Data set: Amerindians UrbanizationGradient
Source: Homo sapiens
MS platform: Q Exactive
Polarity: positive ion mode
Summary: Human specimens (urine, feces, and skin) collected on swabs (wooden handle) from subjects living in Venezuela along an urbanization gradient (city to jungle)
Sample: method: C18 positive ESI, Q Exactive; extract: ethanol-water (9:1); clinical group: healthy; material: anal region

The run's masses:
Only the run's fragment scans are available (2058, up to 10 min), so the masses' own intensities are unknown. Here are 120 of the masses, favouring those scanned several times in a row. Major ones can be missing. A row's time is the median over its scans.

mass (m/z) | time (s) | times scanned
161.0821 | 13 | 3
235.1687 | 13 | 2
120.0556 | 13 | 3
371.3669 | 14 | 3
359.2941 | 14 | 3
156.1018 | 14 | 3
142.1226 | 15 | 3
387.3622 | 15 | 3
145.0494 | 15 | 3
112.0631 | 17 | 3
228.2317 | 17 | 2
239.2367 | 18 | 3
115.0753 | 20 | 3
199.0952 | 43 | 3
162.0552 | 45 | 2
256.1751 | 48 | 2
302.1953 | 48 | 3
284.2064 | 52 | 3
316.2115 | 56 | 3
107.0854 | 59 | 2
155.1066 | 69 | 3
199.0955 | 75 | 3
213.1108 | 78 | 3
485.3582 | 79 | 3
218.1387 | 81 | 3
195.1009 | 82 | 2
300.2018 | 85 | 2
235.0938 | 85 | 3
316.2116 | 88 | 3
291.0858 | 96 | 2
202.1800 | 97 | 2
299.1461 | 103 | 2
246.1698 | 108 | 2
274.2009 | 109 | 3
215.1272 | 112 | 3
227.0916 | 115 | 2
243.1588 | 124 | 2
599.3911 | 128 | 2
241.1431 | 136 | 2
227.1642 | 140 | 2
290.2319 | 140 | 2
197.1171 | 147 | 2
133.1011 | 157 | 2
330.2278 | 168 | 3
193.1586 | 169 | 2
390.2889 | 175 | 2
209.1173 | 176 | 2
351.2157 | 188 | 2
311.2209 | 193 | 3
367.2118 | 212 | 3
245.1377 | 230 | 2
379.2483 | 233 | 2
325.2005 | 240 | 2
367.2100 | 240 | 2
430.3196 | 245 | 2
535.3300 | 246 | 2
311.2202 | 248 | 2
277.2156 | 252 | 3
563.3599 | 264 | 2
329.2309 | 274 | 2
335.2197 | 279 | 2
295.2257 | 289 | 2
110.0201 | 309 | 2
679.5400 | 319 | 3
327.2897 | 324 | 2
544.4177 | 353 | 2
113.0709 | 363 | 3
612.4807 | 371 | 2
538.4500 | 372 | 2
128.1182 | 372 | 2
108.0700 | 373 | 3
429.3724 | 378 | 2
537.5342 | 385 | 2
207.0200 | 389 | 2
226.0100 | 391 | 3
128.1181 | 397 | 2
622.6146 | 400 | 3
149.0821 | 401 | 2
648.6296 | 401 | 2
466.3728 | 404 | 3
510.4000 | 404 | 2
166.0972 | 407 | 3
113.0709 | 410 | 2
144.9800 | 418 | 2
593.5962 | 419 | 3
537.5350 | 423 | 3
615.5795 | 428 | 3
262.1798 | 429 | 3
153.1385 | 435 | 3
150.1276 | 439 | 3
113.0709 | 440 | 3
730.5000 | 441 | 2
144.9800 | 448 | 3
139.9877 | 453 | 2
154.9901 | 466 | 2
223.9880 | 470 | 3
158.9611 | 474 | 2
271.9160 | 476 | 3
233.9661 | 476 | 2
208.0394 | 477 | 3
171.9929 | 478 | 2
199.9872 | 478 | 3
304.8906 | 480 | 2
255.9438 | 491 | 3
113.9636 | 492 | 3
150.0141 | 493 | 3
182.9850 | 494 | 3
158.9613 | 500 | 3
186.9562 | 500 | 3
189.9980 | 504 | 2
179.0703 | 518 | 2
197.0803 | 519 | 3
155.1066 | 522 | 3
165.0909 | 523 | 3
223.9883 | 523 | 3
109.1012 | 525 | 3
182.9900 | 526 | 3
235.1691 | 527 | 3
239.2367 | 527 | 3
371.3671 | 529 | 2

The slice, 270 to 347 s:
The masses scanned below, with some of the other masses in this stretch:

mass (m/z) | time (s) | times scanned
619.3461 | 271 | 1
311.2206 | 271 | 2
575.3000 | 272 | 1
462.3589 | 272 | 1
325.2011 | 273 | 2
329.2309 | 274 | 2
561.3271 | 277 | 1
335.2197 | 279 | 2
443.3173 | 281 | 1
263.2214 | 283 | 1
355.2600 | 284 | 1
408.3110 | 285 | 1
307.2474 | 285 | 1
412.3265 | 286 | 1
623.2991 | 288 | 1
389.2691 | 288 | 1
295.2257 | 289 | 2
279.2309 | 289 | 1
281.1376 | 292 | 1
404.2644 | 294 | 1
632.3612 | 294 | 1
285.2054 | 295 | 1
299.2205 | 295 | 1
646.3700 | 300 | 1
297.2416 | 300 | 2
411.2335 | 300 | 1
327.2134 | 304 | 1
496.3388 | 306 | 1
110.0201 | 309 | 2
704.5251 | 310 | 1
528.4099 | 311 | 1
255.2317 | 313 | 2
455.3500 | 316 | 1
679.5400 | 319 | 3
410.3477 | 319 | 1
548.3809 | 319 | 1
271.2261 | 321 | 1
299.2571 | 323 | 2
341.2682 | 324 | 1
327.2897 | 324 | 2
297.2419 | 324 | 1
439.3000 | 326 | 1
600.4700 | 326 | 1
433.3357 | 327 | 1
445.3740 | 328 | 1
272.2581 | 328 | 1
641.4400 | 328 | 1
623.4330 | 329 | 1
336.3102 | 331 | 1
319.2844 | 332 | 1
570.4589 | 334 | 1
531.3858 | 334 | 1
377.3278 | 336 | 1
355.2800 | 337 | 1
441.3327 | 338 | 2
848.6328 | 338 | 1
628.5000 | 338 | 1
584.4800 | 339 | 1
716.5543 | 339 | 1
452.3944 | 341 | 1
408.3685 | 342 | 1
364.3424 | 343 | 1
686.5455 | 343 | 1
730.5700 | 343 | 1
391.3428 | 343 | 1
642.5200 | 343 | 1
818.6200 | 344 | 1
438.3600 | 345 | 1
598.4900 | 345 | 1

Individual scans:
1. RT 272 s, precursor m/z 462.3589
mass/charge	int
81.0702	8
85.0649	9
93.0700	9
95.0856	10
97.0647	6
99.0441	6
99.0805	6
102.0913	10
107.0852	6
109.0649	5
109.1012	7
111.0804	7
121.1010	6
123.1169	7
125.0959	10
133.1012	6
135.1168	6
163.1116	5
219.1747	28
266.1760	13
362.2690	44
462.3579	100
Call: Best ion formula, uncertain: C28H48NO4+.
Peak formulas, by exact mass:
- 462.3579 = precursor
- 362.2690 = C22H36NO3+
- 266.1760 = C15H24NO3+
- 219.1747 = C15H23O+
- 163.1116 = C11H15O+
- 135.1168 = C10H15+
- 123.1169 = C9H15+
- 111.0804 = C7H11O+
- 109.1012 = C8H13+
- 109.0649 = C7H9O+
- 107.0852 = C8H11+
- 102.0913 = C5H12NO+
- 99.0805 = C6H11O+
- 99.0441 = C5H7O2+
- 97.0647 = C6H9O+
- 95.0856 = C7H11+
- 93.0700 = C7H9+
- 85.0649 = C5H9O+
- 81.0702 = C6H9+

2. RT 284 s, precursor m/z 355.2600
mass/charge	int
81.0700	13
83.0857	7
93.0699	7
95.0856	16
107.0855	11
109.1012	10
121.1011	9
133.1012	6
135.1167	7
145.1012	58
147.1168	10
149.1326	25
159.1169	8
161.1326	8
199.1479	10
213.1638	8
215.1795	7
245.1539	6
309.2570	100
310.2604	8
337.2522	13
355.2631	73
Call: Low-mass fragments fit 161.1326 C12H17+, 159.1169 C12H15+, 149.1326 C11H17+, 147.1168 C11H15+, 145.1012 C11H13+, 135.1167 C10H15+, 109.1012 C8H13+, 107.0855 C8H11+, 95.0856 C7H11+, 93.0699 C7H9+, 83.0857 C6H11+, 81.0700 C6H9+. No formula scored well. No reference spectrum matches.

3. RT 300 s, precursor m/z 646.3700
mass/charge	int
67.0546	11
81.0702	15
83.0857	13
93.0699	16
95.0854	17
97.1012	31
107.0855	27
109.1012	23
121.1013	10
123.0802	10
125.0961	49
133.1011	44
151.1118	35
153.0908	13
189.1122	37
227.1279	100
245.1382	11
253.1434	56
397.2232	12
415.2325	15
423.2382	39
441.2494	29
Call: Low-mass fragments fit 109.1012 C8H13+, 107.0855 C8H11+, 97.1012 C7H13+, 95.0854 C7H11+, 93.0699 C7H9+, 83.0857 C6H11+, 81.0702 C6H9+, 67.0546 C5H7+. Ranked ion formulas (unconfirmed): C32H57NO10P+ 0.11. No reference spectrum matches.

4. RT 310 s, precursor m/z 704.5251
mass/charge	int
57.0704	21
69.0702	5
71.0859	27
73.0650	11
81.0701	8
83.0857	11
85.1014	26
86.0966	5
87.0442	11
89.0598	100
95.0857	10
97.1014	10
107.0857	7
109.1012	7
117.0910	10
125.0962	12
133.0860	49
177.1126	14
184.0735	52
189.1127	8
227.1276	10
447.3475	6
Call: phosphatidylcholine; PC 30:1; C38H74NO8P; [M+H]+. Only the total of carbons and double bonds is known.
Peak formulas, by exact mass:
- 227.1276 = C12H19O4+
- 189.1127 = C9H17O4+
- 184.0735 = C5H15NO4P+
- 117.0910 = C6H13O2+
- 109.1012 = C8H13+
- 107.0857 = C8H11+
- 97.1014 = C7H13+
- 95.0857 = C7H11+
- 87.0442 = C4H7O2+
- 86.0966 = C5H12N+
- 85.1014 = C6H13+
- 83.0857 = C6H11+
- 81.0701 = C6H9+
- 73.0650 = C4H9O+
- 71.0859 = C5H11+
- 69.0702 = C5H9+
- 57.0704 = C4H9+

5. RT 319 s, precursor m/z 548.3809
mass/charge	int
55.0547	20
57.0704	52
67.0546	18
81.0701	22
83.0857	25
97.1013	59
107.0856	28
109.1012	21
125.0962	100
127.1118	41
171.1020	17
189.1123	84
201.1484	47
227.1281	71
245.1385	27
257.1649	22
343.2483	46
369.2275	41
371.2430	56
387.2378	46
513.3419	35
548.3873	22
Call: Best ion formula, uncertain: C28H54NO9+.
Peak formulas, by exact mass:
- 513.3419 = C28H49O8+
- 387.2378 = C20H35O7+
- 371.2430 = C20H35O6+
- 343.2483 = C19H35O5+
- 245.1385 = C12H21O5+
- 227.1281 = C12H19O4+
- 201.1484 = C11H21O3+
- 189.1123 = C9H17O4+
- 171.1020 = C9H15O3+
- 127.1118 = C8H15O+
- 109.1012 = C8H13+
- 107.0856 = C8H11+
- 97.1013 = C7H13+
- 83.0857 = C6H11+
- 81.0701 = C6H9+
- 67.0546 = C5H7+
- 57.0704 = C4H9+
- 55.0547 = C4H7+

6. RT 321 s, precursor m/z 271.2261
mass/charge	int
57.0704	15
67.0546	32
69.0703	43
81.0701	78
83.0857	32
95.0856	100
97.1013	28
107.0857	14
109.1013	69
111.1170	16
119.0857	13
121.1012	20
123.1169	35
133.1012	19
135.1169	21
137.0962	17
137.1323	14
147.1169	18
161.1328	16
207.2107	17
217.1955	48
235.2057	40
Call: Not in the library, but it fragments like Neodihydroprotolichesterinic acid (CC1C(=O)OC(CCCCCCCCCC(C)(C)C)C1C(=O)O) offset by -56.0262 = -C3H4O. Ion C16H31O3+, neutral C16H30O3. The formula is firmer than the structure.
Peak formulas, by exact mass:
- 235.2057 = C16H27O+
- 217.1955 = C16H25+
- 207.2107 = C15H27+
- 147.1169 = C11H15+
- 137.1323 = C10H17+
- 137.0962 = C9H13O+
- 135.1169 = C10H15+
- 123.1169 = C9H15+
- 119.0857 = C9H11+
- 111.1170 = C8H15+
- 109.1013 = C8H13+
- 107.0857 = C8H11+
- 97.1013 = C7H13+
- 95.0856 = C7H11+
- 83.0857 = C6H11+
- 81.0701 = C6H9+
- 69.0703 = C5H9+
- 67.0546 = C5H7+
- 57.0704 = C4H9+

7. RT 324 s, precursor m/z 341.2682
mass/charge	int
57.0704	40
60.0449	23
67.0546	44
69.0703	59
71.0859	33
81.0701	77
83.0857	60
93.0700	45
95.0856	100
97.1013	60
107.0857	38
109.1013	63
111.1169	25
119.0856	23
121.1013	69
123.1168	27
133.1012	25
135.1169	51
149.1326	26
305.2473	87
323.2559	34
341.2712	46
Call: Ion formula C20H37O4+; adduct and structure open.
Peak formulas, by exact mass:
- 341.2712 = precursor
- 305.2473 = C20H33O2+
- 149.1326 = C11H17+
- 135.1169 = C10H15+
- 123.1168 = C9H15+
- 119.0856 = C9H11+
- 111.1169 = C8H15+
- 109.1013 = C8H13+
- 107.0857 = C8H11+
- 97.1013 = C7H13+
- 95.0856 = C7H11+
- 93.0700 = C7H9+
- 83.0857 = C6H11+
- 81.0701 = C6H9+
- 71.0859 = C5H11+
- 69.0703 = C5H9+
- 67.0546 = C5H7+
- 57.0704 = C4H9+

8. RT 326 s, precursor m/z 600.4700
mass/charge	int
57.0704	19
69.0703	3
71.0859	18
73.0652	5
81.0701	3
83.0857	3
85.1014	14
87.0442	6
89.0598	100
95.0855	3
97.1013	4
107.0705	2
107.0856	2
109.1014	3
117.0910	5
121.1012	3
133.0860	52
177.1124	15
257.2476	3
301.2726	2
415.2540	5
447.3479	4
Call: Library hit: Polidocanol; C30H62O10; [M+NH4]+; CCCCCCCCCCCCOCCOCCOCCOCCOCCOCCOCCOCCOCCO. Chain, branch and double-bond positions are not determined.
Peak formulas, by exact mass:
- 415.2540 = C18H39O10+
- 301.2726 = C18H37O3+
- 257.2476 = C16H33O2+
- 177.1124 = C8H17O4+
- 117.0910 = C6H13O2+
- 107.0705 = C4H11O3+
- 97.1013 = C7H13+
- 89.0598 = C4H9O2+
- 87.0442 = C4H7O2+
- 85.1014 = C6H13+
- 83.0857 = C6H11+
- 73.0652 = C4H9O+
- 71.0859 = C5H11+
- 69.0703 = C5H9+
- 57.0704 = C4H9+

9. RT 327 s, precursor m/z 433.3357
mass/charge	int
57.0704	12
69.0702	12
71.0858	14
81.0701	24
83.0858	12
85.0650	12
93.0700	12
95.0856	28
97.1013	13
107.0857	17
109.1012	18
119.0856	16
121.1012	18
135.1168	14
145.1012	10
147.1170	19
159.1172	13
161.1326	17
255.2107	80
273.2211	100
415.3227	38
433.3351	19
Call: Low-mass fragments fit 161.1326 C12H17+, 159.1172 C12H15+, 147.1170 C11H15+, 145.1012 C11H13+, 135.1168 C10H15+, 119.0856 C9H11+, 109.1012 C8H13+, 107.0857 C8H11+, 97.1013 C7H13+, 95.0856 C7H11+, 93.0700 C7H9+, 85.0650 C5H9O+, 83.0858 C6H11+, 81.0701 C6H9+, 71.0858 C5H11+, 69.0702 C5H9+, 57.0704 C4H9+. No formula scored well. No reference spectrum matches.

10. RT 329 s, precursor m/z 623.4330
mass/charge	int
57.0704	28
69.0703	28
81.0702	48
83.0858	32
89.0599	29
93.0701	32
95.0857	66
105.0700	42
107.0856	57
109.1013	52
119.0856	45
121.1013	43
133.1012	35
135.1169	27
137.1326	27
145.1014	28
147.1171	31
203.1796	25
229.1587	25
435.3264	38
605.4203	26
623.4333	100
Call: Ion formula C39H59O6+; adduct and structure open.
Peak formulas, by exact mass:
- 623.4333 = precursor
- 605.4203 = C39H57O5+
- 435.3264 = C30H43O2+
- 229.1587 = C16H21O+
- 203.1796 = C15H23+
- 147.1171 = C11H15+
- 145.1014 = C11H13+
- 137.1326 = C10H17+
- 135.1169 = C10H15+
- 119.0856 = C9H11+
- 109.1013 = C8H13+
- 107.0856 = C8H11+
- 105.0700 = C8H9+
- 95.0857 = C7H11+
- 93.0701 = C7H9+
- 83.0858 = C6H11+
- 81.0702 = C6H9+
- 69.0703 = C5H9+
- 57.0704 = C4H9+

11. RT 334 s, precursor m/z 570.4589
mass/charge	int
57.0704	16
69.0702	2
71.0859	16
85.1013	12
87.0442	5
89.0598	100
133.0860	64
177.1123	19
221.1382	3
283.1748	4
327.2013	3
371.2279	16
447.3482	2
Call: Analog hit: Polidocanol | CCCCCCCCCCCCOCCOCCOCCOCCOCCOCCOCCOCCOCCO | [M+NH4]+ | delta -30.0106 | -CH2O. That gives C29H60O9 ([M+NH4]+). The scaffold is a hypothesis.
Peak formulas, by exact mass:
- 327.2013 = C14H31O8+
- 283.1748 = C12H27O7+
- 221.1382 = C10H21O5+
- 177.1123 = C8H17O4+
- 89.0598 = C4H9O2+
- 87.0442 = C4H7O2+
- 85.1013 = C6H13+
- 71.0859 = C5H11+
- 69.0702 = C5H9+
- 57.0704 = C4H9+

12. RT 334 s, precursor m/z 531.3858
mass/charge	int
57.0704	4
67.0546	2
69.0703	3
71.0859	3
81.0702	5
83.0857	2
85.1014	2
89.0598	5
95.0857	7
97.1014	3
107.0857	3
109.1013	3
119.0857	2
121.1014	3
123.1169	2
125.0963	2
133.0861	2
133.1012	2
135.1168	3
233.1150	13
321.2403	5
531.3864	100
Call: Ion C27H56NaO8+, likely [M+Na]+ of C27H56O8; structure open. This ion alone may not settle the call.
Peak formulas, by exact mass:
- 531.3864 = precursor
- 135.1168 = C10H15+
- 123.1169 = C9H15+
- 119.0857 = C9H11+
- 109.1013 = C8H13+
- 107.0857 = C8H11+
- 97.1014 = C7H13+
- 95.0857 = C7H11+
- 85.1014 = C6H13+
- 83.0857 = C6H11+
- 81.0702 = C6H9+
- 71.0859 = C5H11+
- 69.0703 = C5H9+
- 67.0546 = C5H7+
- 57.0704 = C4H9+

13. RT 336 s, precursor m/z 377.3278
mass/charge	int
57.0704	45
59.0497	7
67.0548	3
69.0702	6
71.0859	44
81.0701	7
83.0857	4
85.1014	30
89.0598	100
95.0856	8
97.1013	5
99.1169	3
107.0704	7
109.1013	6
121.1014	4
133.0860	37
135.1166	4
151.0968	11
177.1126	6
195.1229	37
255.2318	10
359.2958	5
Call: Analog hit: 3,6,9,12-Tetraoxatetracosan-1-ol | CCCCCCCCCCCCOCCOCCOCCOCCO | [M+H]+ | delta +14.0157 | +CH2. Formula C21H44O5, [M+H]+. Suggests one more CH2 (methylated form or homolog). The link is tentative.
Peak formulas, by exact mass:
- 195.1229 = C8H19O5+
- 151.0968 = C6H15O4+
- 107.0704 = C4H11O3+
- 99.1169 = C7H15+
- 97.1013 = C7H13+
- 85.1014 = C6H13+
- 83.0857 = C6H11+
- 71.0859 = C5H11+
- 69.0702 = C5H9+
- 59.0497 = C3H7O+
- 57.0704 = C4H9+

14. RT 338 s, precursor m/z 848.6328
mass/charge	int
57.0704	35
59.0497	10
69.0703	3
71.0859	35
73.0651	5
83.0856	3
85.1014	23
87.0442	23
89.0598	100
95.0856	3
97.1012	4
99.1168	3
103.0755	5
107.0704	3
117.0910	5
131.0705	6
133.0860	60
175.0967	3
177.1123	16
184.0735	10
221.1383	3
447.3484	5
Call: Ion C42H90NO15+, likely [M+NH4]+ of C42H86O15; structure open. Likely class: Organooxygen compounds.
Peak formulas, by exact mass:
- 447.3484 = C28H47O4+
- 177.1123 = C8H17O4+
- 131.0705 = C6H11O3+
- 117.0910 = C6H13O2+
- 103.0755 = C5H11O2+
- 89.0598 = C4H9O2+
- 87.0442 = C4H7O2+
- 85.1014 = C6H13+
- 73.0651 = C4H9O+
- 71.0859 = C5H11+
- 59.0497 = C3H7O+
- 57.0704 = C4H9+

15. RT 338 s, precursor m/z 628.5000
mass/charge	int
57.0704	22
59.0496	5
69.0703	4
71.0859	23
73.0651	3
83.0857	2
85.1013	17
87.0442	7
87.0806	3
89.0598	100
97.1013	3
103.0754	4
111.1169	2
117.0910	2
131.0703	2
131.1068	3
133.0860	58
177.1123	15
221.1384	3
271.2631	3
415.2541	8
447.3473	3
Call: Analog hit: Polidocanol | CCCCCCCCCCCCOCCOCCOCCOCCOCCOCCOCCOCCOCCO | [M+NH4]+ | delta +28.0313 | +C2H4. Formula C32H66O10, [M+NH4]+. Probably C2H4 more (chain two carbons longer, or two methyls); the site is not known. The link is tentative.
Peak formulas, by exact mass:
- 415.2541 = C18H39O10+
- 221.1384 = C10H21O5+
- 177.1123 = C8H17O4+
- 131.0703 = C6H11O3+
- 117.0910 = C6H13O2+
- 111.1169 = C8H15+
- 97.1013 = C7H13+
- 89.0598 = C4H9O2+
- 87.0442 = C4H7O2+
- 85.1013 = C6H13+
- 83.0857 = C6H11+
- 73.0651 = C4H9O+
- 71.0859 = C5H11+
- 69.0703 = C5H9+
- 57.0704 = C4H9+

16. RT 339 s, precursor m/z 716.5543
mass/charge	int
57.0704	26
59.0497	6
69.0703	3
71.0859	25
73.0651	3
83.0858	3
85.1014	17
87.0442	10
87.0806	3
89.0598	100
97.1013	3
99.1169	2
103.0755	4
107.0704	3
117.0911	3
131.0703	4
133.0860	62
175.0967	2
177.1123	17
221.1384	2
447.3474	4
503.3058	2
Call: Tentatively CCCCCCCCCCCCCCOCCOCCOCCOCCOCCOCCOCCOCCOCCOCCOCCO or a related isomer (C36H74O12, [M+NH4]+). Likely class: Organooxygen compounds.
Peak formulas, by exact mass:
- 177.1123 = C8H17O4+
- 89.0598 = C4H9O2+
- 87.0442 = C4H7O2+
- 85.1014 = C6H13+
- 71.0859 = C5H11+
- 59.0497 = C3H7O+
- 57.0704 = C4H9+

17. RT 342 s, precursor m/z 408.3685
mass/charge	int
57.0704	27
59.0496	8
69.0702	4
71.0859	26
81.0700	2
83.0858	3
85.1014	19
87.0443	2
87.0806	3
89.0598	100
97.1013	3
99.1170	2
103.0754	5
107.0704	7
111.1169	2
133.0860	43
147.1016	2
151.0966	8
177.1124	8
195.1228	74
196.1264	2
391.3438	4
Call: Tentatively 2-[2-[2-(2-tetradecoxyethoxy)ethoxy]ethoxy]ethanol, CCCCCCCCCCCCCCOCCOCCOCCOCCO or a related isomer (C22H46O5, [M+NH4]+). Likely class: Organooxygen compounds.
Peak formulas, by exact mass:
- 195.1228 = C8H19O5+
- 151.0966 = C6H15O4+
- 107.0704 = C4H11O3+
- 103.0754 = C5H11O2+
- 85.1014 = C6H13+
- 71.0859 = C5H11+
- 59.0496 = C3H7O+
- 57.0704 = C4H9+

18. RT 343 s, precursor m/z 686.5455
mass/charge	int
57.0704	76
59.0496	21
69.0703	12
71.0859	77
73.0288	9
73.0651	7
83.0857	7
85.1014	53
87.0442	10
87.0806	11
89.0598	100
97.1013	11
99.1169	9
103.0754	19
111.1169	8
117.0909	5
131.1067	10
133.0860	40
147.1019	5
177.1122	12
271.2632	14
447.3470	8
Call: Tentatively CCCCCCCCCCCCCCCOCCOCCOCCOCCOCCOCCOCCOCCOCCOCCO or a related isomer (C35H72O11, [M+NH4]+). Likely class: Organooxygen compounds.
Possible structures for C35H72O11 [M+NH4]+ (probability):
- 0.40 CCCCCCCCCCCCCCCOCCOCCOCCOCCOCCOCCOCCOCCOCCOCCO
- 0.60 other
Peak formulas, by exact mass:
- 271.2632 = C17H35O2+
- 177.1122 = C8H17O4+
- 147.1019 = C7H15O3+
- 131.1067 = C7H15O2+
- 117.0909 = C6H13O2+
- 111.1169 = C8H15+
- 103.0754 = C5H11O2+
- 99.1169 = C7H15+
- 97.1013 = C7H13+
- 89.0598 = C4H9O2+
- 87.0806 = C5H11O+
- 87.0442 = C4H7O2+
- 85.1014 = C6H13+
- 83.0857 = C6H11+
- 73.0651 = C4H9O+
- 73.0288 = C3H5O2+
- 71.0859 = C5H11+
- 69.0703 = C5H9+
- 59.0496 = C3H7O+
- 57.0704 = C4H9+

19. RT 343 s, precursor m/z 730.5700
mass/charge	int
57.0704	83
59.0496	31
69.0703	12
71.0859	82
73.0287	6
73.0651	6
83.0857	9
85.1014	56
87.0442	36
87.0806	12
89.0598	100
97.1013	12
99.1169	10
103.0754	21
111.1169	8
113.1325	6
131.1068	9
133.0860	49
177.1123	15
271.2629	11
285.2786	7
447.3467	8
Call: Ion C37H80NO12+, likely [M+NH4]+ of C37H76O12; structure open. Likely class: Organooxygen compounds.
Possible structures for C37H76O12 [M+NH4]+ (probability):
- 0.12 CCCCCCCCCCCCOCC(C)OCC(C)OCC(C)OCCOCCOCCOCCOCCOCCOCCOCCO (in silico)
- 0.06 CCCCCCCCCCCCCCCOCCOCCOCCOCCOCCOCCOCCOCCOCCOCCOCCO
- 0.82 other
Peak formulas, by exact mass:
- 285.2786 = C18H37O2+
- 271.2629 = C17H35O2+
- 177.1123 = C8H17O4+
- 131.1068 = C7H15O2+
- 113.1325 = C8H17+
- 111.1169 = C8H15+
- 103.0754 = C5H11O2+
- 99.1169 = C7H15+
- 97.1013 = C7H13+
- 89.0598 = C4H9O2+
- 87.0806 = C5H11O+
- 87.0442 = C4H7O2+
- 85.1014 = C6H13+
- 83.0857 = C6H11+
- 73.0651 = C4H9O+
- 73.0287 = C3H5O2+
- 71.0859 = C5H11+
- 69.0703 = C5H9+
- 59.0496 = C3H7O+
- 57.0704 = C4H9+

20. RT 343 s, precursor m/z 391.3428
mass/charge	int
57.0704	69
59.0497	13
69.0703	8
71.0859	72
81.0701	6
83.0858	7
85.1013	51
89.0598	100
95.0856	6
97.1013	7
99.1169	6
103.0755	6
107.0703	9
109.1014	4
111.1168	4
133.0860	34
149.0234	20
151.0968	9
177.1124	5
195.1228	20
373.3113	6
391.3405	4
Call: Appears at about the same time as scan 17, and together they fit one molecule, C22H46O5, as [M+NH4]+ there and [M+H]+ here. So this ion is probably C22H47O5+.
Peak formulas, by exact mass:
- 391.3405 = precursor
- 195.1228 = C8H19O5+
- 151.0968 = C6H15O4+
- 111.1168 = C8H15+
- 107.0703 = C4H11O3+
- 99.1169 = C7H15+
- 97.1013 = C7H13+
- 85.1013 = C6H13+
- 83.0858 = C6H11+
- 71.0859 = C5H11+
- 69.0703 = C5H9+
- 57.0704 = C4H9+

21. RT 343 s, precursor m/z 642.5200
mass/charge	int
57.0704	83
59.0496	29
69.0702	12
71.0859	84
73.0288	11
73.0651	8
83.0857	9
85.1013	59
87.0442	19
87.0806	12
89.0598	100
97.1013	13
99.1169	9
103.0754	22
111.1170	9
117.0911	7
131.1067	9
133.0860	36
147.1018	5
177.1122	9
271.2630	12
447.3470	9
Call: Ion C33H72NO10+, likely [M+NH4]+ of C33H68O10; structure open. Likely class: Organooxygen compounds.
Possible structures for C33H68O10 [M+NH4]+ (probability):
- 0.15 CCCCCCCCCCCCOCC(C)OCC(C)OCC(C)OCCOCCOCCOCCOCCOCCO
- 0.06 CCCCCCCCCCCCCOCC(C)OCC(C)OCCOCCOCCOCCOCCOCCOCCO
- 0.79 other
Peak formulas, by exact mass:
- 271.2630 = C17H35O2+
- 177.1122 = C8H17O4+
- 147.1018 = C7H15O3+
- 131.1067 = C7H15O2+
- 117.0911 = C6H13O2+
- 111.1170 = C8H15+
- 103.0754 = C5H11O2+
- 99.1169 = C7H15+
- 97.1013 = C7H13+
- 89.0598 = C4H9O2+
- 87.0806 = C5H11O+
- 87.0442 = C4H7O2+
- 85.1013 = C6H13+
- 83.0857 = C6H11+
- 73.0651 = C4H9O+
- 73.0288 = C3H5O2+
- 71.0859 = C5H11+
- 69.0702 = C5H9+
- 59.0496 = C3H7O+
- 57.0704 = C4H9+

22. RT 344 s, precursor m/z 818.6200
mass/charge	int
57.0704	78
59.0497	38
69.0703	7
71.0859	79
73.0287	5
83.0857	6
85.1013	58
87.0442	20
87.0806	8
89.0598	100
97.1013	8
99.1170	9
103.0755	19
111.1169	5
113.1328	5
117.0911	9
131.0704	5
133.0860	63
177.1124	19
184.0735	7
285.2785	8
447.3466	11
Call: Ion C41H88NO14+, likely [M+NH4]+ of C41H84O14; structure open. Likely class: Organooxygen compounds.
Possible structures for C41H84O14 [M+NH4]+ (probability):
- 0.51 CCCCCCCCCCCCCCCOCCOCCOCCOCCOCCOCCOCCOCCOCCOCCOCCOCCOCCO
- 0.49 other
Peak formulas, by exact mass:
- 447.3466 = C28H47O4+
- 285.2785 = C18H37O2+
- 177.1124 = C8H17O4+
- 131.0704 = C6H11O3+
- 117.0911 = C6H13O2+
- 113.1328 = C8H17+
- 111.1169 = C8H15+
- 103.0755 = C5H11O2+
- 99.1170 = C7H15+
- 97.1013 = C7H13+
- 89.0598 = C4H9O2+
- 87.0806 = C5H11O+
- 87.0442 = C4H7O2+
- 85.1013 = C6H13+
- 83.0857 = C6H11+
- 73.0287 = C3H5O2+
- 71.0859 = C5H11+
- 69.0703 = C5H9+
- 59.0497 = C3H7O+
- 57.0704 = C4H9+

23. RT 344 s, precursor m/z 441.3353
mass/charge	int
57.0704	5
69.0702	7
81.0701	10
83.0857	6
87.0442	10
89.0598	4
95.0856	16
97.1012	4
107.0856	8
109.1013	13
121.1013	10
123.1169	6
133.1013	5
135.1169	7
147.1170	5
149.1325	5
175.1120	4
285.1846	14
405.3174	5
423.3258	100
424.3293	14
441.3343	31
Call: Ion formula C29H45O3+; adduct and structure open.
Peak formulas, by exact mass:
- 441.3343 = precursor
- 423.3258 = C29H43O2+
- 405.3174 = C29H41O+
- 285.1846 = C19H25O2+
- 175.1120 = C12H15O+
- 149.1325 = C11H17+
- 147.1170 = C11H15+
- 135.1169 = C10H15+
- 123.1169 = C9H15+
- 109.1013 = C8H13+
- 107.0856 = C8H11+
- 97.1012 = C7H13+
- 95.0856 = C7H11+
- 87.0442 = C4H7O2+
- 83.0857 = C6H11+
- 81.0701 = C6H9+
- 69.0702 = C5H9+
- 57.0704 = C4H9+

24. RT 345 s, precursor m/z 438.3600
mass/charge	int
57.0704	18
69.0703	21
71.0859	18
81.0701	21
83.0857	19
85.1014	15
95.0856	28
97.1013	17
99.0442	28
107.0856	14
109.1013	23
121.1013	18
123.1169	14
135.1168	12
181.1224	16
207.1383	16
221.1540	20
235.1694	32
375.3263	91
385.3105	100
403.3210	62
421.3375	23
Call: Ion C26H48NO4+, likely [M+NH4]+ of C26H44O4; structure open.
Peak formulas, by exact mass:
- 403.3210 = C26H43O3+
- 385.3105 = C26H41O2+
- 375.3263 = C25H43O2+
- 235.1694 = C15H23O2+
- 221.1540 = C14H21O2+
- 207.1383 = C13H19O2+
- 181.1224 = C11H17O2+
- 135.1168 = C10H15+
- 123.1169 = C9H15+
- 109.1013 = C8H13+
- 107.0856 = C8H11+
- 99.0442 = C5H7O2+
- 97.1013 = C7H13+
- 95.0856 = C7H11+
- 85.1014 = C6H13+
- 83.0857 = C6H11+
- 81.0701 = C6H9+
- 71.0859 = C5H11+
- 69.0703 = C5H9+
- 57.0704 = C4H9+

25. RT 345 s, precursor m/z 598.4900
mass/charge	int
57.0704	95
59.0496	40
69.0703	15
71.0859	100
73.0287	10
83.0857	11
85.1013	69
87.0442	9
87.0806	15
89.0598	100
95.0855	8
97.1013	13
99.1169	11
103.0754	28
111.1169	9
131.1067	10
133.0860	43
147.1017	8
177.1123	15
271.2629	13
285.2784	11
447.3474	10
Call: Ion C31H68NO9+, likely [M+NH4]+ of C31H64O9; structure open. Likely class: Organooxygen compounds.
Possible structures for C31H64O9 [M+NH4]+ (probability):
- 0.20 CCCCCCCCCCCCOCC(C)OCC(C)OCC(C)OCCOCCOCCOCCOCCO
- 0.12 CCCCCCCCCCCCCCCOCCOCCOCCOCCOCCOCCOCCOCCO
- 0.06 CCCCCCCCCCCCCOCC(C)OCC(C)OCCOCCOCCOCCOCCOCCO
- 0.62 other
Peak formulas, by exact mass:
- 285.2784 = C18H37O2+
- 271.2629 = C17H35O2+
- 147.1017 = C7H15O3+
- 131.1067 = C7H15O2+
- 111.1169 = C8H15+
- 103.0754 = C5H11O2+
- 99.1169 = C7H15+
- 97.1013 = C7H13+
- 95.0855 = C7H11+
- 87.0806 = C5H11O+
- 87.0442 = C4H7O2+
- 85.1013 = C6H13+
- 83.0857 = C6H11+
- 73.0287 = C3H5O2+
- 71.0859 = C5H11+
- 69.0703 = C5H9+
- 59.0496 = C3H7O+
- 57.0704 = C4H9+

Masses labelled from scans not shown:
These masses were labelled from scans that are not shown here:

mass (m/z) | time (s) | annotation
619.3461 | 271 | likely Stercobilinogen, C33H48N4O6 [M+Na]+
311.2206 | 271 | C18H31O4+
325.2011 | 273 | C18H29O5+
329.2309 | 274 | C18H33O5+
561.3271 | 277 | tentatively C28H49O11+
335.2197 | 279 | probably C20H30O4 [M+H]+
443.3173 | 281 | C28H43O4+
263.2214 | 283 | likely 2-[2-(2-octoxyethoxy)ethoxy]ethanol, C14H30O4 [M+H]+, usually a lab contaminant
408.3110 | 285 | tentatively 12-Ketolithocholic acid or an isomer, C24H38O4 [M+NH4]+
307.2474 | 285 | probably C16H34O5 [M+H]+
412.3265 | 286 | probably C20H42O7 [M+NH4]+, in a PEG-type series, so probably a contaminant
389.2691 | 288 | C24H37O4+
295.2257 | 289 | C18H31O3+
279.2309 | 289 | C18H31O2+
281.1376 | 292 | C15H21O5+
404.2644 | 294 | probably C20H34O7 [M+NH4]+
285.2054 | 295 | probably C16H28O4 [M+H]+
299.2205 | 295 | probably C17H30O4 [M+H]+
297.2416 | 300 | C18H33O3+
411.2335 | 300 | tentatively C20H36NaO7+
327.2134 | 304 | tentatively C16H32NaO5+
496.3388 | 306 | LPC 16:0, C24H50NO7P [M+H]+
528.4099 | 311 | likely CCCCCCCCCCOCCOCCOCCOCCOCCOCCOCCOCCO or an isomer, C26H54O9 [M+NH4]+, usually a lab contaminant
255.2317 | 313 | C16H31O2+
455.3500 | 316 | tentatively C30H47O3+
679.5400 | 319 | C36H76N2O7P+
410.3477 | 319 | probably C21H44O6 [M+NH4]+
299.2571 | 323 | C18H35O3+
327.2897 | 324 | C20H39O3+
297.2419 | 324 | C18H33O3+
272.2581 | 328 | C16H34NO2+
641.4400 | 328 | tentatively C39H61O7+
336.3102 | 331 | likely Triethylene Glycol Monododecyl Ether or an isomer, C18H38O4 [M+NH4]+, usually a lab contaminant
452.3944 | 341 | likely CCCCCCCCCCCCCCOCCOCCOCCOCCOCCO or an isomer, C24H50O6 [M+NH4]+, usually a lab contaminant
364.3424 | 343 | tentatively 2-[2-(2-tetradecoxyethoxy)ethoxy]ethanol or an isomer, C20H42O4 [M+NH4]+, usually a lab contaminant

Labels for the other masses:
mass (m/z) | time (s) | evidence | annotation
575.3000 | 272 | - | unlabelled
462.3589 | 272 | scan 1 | tentatively C28H48NO4+
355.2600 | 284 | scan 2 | unlabelled
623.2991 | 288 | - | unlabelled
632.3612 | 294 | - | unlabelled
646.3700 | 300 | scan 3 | unlabelled
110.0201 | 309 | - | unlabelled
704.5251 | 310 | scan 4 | PC 30:1, C38H74NO8P [M+H]+
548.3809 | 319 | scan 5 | tentatively C28H54NO9+
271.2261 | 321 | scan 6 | C16H31O3+
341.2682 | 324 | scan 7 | C20H37O4+
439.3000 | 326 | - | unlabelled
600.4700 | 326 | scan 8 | putatively Polidocanol or an isomer, C30H62O10 [M+NH4]+, usually a lab contaminant
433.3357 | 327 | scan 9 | unlabelled
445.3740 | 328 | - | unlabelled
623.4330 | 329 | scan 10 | C39H59O6+
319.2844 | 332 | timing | probably [M+H]+ of the molecule that gives 336.3102 (likely Triethylene Glycol Monododecyl Ether or an isomer), usually a lab contaminant
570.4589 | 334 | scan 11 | probably C29H60O9 [M+NH4]+, in a PEG-type series, so probably a contaminant
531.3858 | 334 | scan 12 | probably C27H56O8 [M+Na]+
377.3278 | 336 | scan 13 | probably C21H44O5 [M+H]+
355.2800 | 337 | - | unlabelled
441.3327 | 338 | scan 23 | C29H45O3+
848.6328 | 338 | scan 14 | probably C42H86O15 [M+NH4]+
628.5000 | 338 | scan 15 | probably C32H66O10 [M+NH4]+
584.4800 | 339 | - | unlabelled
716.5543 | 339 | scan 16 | tentatively CCCCCCCCCCCCCCOCCOCCOCCOCCOCCOCCOCCOCCOCCOCCOCCO or an isomer, C36H74O12 [M+NH4]+, usually a lab contaminant
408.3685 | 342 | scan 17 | tentatively 2-[2-[2-(2-tetradecoxyethoxy)ethoxy]ethoxy]ethanol or an isomer, C22H46O5 [M+NH4]+, usually a lab contaminant
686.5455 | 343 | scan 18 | tentatively CCCCCCCCCCCCCCCOCCOCCOCCOCCOCCOCCOCCOCCOCCOCCO or an isomer, C35H72O11 [M+NH4]+, usually a lab contaminant
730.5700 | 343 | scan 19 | probably C37H76O12 [M+NH4]+, in a PEG-type series, so probably a contaminant
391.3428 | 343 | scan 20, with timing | probably [M+H]+ of the molecule that gives 408.3685 (C22H46O5), usually a lab contaminant
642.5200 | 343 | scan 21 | probably C33H68O10 [M+NH4]+, in a PEG-type series, so probably a contaminant
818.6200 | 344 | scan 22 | probably C41H84O14 [M+NH4]+, in a PEG-type series, so probably a contaminant
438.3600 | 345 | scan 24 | probably C26H44O4 [M+NH4]+
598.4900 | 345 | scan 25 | probably C31H64O9 [M+NH4]+, in a PEG-type series, so probably a contaminant

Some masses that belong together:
- At 331 s, 2 masses probably come from one molecule, likely Triethylene Glycol Monododecyl Ether or an isomer (C18H38O4), usually a lab contaminant: 336.3102 [M+NH4]+ and 319.2844 [M+H]+.
- At 342 s, 2 masses probably come from one molecule, tentatively 2-[2-[2-(2-tetradecoxyethoxy)ethoxy]ethoxy]ethanol or an isomer (C22H46O5), usually a lab contaminant: 408.3685 [M+NH4]+ and 391.3428 [M+H]+.